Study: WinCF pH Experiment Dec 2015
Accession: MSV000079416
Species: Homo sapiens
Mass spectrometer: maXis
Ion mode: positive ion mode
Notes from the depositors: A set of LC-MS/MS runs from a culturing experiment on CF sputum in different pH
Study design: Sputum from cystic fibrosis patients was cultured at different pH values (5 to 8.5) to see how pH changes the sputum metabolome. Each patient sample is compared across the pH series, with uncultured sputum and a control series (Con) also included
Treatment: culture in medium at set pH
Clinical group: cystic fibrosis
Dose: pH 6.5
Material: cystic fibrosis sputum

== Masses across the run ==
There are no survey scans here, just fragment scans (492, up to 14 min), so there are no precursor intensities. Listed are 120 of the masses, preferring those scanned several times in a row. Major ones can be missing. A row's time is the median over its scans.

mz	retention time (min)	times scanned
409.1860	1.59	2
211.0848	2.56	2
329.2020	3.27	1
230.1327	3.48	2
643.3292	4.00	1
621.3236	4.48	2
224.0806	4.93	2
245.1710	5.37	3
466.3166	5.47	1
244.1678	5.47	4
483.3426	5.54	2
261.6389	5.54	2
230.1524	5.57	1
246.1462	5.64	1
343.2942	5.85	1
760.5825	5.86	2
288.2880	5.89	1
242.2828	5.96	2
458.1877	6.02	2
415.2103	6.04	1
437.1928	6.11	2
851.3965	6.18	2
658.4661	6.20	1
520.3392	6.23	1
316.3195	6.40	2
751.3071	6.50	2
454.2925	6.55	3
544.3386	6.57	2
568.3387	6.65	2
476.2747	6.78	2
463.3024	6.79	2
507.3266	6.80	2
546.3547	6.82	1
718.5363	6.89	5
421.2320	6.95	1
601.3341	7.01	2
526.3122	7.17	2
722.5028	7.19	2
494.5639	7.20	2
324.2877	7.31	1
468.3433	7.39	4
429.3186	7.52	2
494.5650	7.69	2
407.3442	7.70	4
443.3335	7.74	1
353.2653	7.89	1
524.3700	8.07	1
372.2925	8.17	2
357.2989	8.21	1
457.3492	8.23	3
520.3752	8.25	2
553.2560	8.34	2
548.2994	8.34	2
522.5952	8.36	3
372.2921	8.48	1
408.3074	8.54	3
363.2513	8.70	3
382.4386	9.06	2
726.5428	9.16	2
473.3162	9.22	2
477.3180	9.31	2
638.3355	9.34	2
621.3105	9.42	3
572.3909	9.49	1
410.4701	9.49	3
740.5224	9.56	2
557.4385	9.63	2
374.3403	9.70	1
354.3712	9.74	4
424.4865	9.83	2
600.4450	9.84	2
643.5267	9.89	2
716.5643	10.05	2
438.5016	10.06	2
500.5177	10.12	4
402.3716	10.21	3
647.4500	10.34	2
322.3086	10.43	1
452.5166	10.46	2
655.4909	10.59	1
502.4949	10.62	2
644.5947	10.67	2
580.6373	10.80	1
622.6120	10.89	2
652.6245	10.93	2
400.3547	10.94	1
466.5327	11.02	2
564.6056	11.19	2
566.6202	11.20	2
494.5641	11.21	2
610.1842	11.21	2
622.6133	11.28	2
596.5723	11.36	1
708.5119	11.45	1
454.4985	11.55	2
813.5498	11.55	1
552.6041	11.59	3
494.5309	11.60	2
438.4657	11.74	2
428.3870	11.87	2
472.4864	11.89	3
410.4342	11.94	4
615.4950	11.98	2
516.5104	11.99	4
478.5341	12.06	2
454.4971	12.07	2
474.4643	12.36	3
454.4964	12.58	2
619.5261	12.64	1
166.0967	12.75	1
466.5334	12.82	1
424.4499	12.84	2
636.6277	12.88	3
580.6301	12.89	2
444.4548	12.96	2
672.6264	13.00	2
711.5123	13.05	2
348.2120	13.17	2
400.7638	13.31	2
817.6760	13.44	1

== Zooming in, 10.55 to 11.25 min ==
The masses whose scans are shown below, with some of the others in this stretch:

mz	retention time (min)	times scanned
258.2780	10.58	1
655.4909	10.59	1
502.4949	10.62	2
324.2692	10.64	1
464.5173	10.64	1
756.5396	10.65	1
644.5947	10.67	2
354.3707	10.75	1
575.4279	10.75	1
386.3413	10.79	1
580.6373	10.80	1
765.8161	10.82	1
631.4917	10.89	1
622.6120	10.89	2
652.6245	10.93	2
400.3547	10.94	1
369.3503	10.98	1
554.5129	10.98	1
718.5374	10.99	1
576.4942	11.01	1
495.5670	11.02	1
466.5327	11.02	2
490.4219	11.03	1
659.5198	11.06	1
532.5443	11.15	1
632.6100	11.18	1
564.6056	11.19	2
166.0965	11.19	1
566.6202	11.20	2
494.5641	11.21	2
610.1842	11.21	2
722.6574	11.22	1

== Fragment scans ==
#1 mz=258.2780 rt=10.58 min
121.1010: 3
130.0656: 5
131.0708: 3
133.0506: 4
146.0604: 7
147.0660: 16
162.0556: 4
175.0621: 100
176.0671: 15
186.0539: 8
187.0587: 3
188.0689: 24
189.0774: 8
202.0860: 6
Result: Tentative composition C16H36NO+. Much of the strong signal is not assigned to this ion.

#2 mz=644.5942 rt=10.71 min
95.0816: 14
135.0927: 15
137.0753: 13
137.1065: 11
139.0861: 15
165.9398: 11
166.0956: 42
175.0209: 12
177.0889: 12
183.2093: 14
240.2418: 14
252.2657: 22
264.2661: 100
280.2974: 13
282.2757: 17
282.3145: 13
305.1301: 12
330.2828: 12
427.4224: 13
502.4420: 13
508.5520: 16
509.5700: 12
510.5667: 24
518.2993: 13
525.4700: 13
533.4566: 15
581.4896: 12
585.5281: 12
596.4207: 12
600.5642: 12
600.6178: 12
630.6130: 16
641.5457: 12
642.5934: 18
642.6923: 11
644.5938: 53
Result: Tentative composition C40H79NNaO3+. Another ion of the same compound would help confirm this.

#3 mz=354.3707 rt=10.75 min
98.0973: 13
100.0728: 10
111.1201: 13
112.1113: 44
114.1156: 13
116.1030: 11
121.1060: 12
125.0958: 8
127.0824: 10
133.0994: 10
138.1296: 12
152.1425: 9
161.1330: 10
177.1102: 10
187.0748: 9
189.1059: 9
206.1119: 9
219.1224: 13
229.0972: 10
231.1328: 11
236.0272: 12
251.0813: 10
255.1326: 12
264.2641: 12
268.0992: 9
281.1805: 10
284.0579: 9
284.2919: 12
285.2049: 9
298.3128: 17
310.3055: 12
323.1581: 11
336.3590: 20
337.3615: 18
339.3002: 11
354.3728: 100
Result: Tentative composition C23H48NO+.

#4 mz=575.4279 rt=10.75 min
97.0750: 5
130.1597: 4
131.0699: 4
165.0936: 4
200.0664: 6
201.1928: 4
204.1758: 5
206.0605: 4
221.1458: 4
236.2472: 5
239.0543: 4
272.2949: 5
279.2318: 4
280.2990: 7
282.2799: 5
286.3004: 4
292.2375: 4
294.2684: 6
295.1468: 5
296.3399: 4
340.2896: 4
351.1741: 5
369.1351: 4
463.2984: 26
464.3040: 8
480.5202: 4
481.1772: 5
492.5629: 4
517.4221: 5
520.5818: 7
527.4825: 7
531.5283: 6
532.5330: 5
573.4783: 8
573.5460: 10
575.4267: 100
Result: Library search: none. No confident formula. Low-mass fragments fit 130.1597 C8H20N+, 97.0750 C5H9N2+.

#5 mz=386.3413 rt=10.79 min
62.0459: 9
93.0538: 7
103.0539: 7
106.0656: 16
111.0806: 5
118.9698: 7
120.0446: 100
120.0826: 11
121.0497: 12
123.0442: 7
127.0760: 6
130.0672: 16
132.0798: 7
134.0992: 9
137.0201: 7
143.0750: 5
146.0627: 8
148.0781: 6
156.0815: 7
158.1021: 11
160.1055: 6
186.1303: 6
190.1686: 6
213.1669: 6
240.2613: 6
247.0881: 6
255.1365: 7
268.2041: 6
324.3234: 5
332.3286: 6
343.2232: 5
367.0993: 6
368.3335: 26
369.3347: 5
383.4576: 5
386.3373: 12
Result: Tentative composition C26H44NO+. A better scan would help confirm this. Confidence 0.86.
Assigned peaks:
  386.3373 precursor
  332.3286 C23H42N+ (C3H2O lost)
  132.0798 C9H10N+
  120.0446 C7H6NO+
  111.0806 C7H11O+
  106.0656 C7H8N+
  103.0539 C8H7+
Ranked candidates for C26H43NO [M+H]+:
  18-(1H-indol-3-yl)octadecan-1-ol, OCCCCCCCCCCCCCCCCCCc1c[nH]c2ccccc12 0.05
  4-nonadecoxybenzonitrile, CCCCCCCCCCCCCCCCCCCOc1ccc(C#N)cc1 (in silico) 0.03
  not listed 0.92

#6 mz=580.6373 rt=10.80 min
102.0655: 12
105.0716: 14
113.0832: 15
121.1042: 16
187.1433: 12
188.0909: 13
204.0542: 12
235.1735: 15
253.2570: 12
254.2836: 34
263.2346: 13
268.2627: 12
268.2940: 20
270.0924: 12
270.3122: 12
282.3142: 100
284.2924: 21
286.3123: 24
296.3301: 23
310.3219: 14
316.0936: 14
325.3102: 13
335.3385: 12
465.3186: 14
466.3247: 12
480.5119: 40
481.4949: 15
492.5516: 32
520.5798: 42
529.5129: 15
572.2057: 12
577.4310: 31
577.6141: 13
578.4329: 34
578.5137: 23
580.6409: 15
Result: Tentative composition C39H82NO+. A better scan would help confirm this.

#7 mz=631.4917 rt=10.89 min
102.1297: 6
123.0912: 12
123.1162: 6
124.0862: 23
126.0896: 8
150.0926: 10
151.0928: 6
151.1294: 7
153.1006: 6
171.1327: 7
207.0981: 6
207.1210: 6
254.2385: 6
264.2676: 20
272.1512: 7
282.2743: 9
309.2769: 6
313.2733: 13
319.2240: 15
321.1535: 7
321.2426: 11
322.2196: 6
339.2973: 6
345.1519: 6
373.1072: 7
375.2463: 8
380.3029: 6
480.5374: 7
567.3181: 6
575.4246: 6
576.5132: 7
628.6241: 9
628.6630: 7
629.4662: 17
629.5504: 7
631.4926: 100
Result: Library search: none. No confident formula. Low-mass fragments fit 123.1162 C9H15+, 123.0912 C7H11N2+.

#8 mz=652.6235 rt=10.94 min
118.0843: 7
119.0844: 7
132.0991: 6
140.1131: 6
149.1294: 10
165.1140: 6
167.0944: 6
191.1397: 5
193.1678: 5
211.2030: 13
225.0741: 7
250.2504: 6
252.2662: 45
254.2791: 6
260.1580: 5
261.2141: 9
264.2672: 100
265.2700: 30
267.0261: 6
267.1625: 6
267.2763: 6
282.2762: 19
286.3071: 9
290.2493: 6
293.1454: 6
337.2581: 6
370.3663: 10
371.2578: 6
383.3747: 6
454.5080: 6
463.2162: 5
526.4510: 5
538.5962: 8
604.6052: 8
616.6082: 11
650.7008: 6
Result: Tentatively the lipid Cer 41:1;O3 (C41H81NO4, [M+H]+). A better scan would help confirm this. Confidence 0.69.
Assigned peaks:
  370.3663 C23H48NO2+
  282.2762 C18H36NO+
  264.2672 C18H34N+
  252.2662 C17H34N+
  250.2504 C17H32N+
  119.0844 C9H11+

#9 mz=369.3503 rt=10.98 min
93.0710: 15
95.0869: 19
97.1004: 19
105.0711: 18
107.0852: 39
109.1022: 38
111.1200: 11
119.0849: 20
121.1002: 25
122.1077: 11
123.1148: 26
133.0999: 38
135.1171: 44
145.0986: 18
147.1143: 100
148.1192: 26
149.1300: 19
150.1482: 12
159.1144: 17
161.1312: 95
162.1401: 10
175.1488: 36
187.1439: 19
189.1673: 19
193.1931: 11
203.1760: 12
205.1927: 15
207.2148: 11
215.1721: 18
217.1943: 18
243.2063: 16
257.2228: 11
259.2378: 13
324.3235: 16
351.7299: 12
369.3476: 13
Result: The ion is C27H45+.

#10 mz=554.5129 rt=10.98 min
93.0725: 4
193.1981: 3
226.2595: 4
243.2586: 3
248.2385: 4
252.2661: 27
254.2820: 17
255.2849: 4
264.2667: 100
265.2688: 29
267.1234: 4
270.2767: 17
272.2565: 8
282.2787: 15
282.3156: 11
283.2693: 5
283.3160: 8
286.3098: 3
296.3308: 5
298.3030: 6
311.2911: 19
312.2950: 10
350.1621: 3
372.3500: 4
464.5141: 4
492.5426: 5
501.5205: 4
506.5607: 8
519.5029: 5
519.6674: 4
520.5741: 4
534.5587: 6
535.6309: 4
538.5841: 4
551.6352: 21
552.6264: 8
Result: Probably Cer 34:1;O3, C34H67NO4, as [M+H]+. Confidence 0.75.
Assigned peaks:
  311.2911 C20H39O2+
  296.3308 C20H42N+
  282.3156 C19H40N+
  282.2787 C18H36NO+
  272.2565 C16H34NO2+
  270.2767 C17H36NO+
  264.2667 C18H34N+
  254.2820 C17H36N+
  252.2661 C17H34N+

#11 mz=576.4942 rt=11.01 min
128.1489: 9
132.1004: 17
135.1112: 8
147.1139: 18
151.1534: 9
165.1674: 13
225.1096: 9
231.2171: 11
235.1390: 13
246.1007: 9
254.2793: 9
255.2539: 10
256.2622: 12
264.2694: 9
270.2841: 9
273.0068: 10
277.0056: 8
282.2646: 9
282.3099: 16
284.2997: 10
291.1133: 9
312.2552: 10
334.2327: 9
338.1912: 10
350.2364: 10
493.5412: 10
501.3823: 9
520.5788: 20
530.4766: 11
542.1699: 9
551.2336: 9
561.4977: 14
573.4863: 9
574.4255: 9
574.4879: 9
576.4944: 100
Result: Comes out with scan 10, and together they fit one molecule, C34H67NO4, as [M+H]+ there and [M+Na]+ here. That would make the ion C34H67NNaO4+.

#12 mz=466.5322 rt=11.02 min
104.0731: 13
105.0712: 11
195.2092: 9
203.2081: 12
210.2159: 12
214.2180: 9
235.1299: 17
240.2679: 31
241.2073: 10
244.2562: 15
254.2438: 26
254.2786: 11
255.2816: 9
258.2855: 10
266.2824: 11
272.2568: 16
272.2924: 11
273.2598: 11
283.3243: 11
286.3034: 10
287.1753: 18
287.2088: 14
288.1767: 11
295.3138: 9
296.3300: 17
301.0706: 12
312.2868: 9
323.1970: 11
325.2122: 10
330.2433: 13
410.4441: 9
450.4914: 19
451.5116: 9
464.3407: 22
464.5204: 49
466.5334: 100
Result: The ion is C32H68N+. Much of the strong signal is not assigned to this ion.

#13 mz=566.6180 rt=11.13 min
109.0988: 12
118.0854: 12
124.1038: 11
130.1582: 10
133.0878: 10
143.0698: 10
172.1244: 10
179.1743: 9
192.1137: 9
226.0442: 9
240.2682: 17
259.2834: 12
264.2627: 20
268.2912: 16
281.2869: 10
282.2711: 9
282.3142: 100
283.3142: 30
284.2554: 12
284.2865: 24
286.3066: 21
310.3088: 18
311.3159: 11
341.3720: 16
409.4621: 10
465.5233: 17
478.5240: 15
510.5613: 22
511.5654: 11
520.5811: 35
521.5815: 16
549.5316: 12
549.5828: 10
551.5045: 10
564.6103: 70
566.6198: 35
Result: Tentative composition C38H80NO+. A better scan would help confirm this.

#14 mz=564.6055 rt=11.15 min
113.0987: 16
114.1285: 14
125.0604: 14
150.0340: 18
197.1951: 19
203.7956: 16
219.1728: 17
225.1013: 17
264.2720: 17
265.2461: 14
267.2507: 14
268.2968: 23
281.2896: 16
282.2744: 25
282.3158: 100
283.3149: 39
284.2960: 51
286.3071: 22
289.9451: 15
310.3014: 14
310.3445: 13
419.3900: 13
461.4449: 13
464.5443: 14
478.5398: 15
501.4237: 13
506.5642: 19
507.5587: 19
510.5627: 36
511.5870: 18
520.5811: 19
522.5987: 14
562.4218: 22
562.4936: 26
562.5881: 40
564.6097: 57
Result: Tentative composition C38H78NO+.

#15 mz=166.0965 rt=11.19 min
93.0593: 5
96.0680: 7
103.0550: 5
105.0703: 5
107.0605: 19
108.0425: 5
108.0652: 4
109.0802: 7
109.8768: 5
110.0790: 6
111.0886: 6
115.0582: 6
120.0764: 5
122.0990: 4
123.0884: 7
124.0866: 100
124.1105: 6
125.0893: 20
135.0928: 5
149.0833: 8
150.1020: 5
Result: Ion C8H12N3O+, likely [M+H]+ of C8H11N3O; structure open. A better scan would help confirm this. Confidence 0.92.
Assigned peaks:
  124.0866 C6H10N3+ (C2H2O lost)
  107.0605 C6H7N2+ (C2H5NO lost)

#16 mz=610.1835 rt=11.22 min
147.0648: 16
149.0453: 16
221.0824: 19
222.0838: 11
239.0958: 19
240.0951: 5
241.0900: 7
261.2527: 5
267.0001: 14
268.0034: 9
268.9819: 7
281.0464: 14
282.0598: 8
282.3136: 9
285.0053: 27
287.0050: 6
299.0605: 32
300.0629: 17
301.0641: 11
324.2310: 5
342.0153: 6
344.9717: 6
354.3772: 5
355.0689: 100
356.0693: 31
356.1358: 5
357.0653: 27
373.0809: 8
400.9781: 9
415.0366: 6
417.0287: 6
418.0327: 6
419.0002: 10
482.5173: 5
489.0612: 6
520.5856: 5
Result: Reads as siloxane background ion. A better scan would help confirm this. Confidence 0.93.

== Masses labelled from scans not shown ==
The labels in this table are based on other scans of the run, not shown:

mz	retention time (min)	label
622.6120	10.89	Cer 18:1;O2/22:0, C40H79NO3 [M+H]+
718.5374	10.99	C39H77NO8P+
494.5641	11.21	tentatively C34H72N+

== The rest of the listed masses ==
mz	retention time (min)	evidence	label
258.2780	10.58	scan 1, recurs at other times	tentatively C16H36NO+ (the spectrum may be mixed) (perhaps background, or a peak's tail)
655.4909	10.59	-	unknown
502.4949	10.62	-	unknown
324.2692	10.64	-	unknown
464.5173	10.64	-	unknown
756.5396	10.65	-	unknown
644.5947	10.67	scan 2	tentatively C40H79NNaO3+
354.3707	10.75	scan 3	tentatively C23H48NO+
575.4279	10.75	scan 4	unknown
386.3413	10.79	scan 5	tentatively C26H44NO+
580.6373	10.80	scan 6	tentatively C39H82NO+
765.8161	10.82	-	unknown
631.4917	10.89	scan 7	unknown
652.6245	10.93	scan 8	tentatively Cer 41:1;O3, C41H81NO4 [M+H]+
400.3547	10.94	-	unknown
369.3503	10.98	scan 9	probably C27H45+
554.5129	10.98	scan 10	likely Cer 34:1;O3, C34H67NO4 [M+H]+
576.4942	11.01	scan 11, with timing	probably [M+Na]+ of the molecule that gives 554.5129 (likely Cer 34:1;O3)
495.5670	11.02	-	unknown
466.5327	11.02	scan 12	probably C32H68N+ (the spectrum may be mixed)
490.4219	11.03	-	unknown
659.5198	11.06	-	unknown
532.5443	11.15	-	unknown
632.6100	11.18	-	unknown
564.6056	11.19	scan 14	tentatively C38H78NO+
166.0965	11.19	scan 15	probably C8H11N3O [M+H]+
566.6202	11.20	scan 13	tentatively C38H80NO+
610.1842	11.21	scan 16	probably a siloxane background ion
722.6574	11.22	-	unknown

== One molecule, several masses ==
- At 10.98 min, 2 masses probably come from one molecule, likely Cer 34:1;O3 (C34H67NO4): 554.5129 [M+H]+ and 576.4942 [M+Na]+.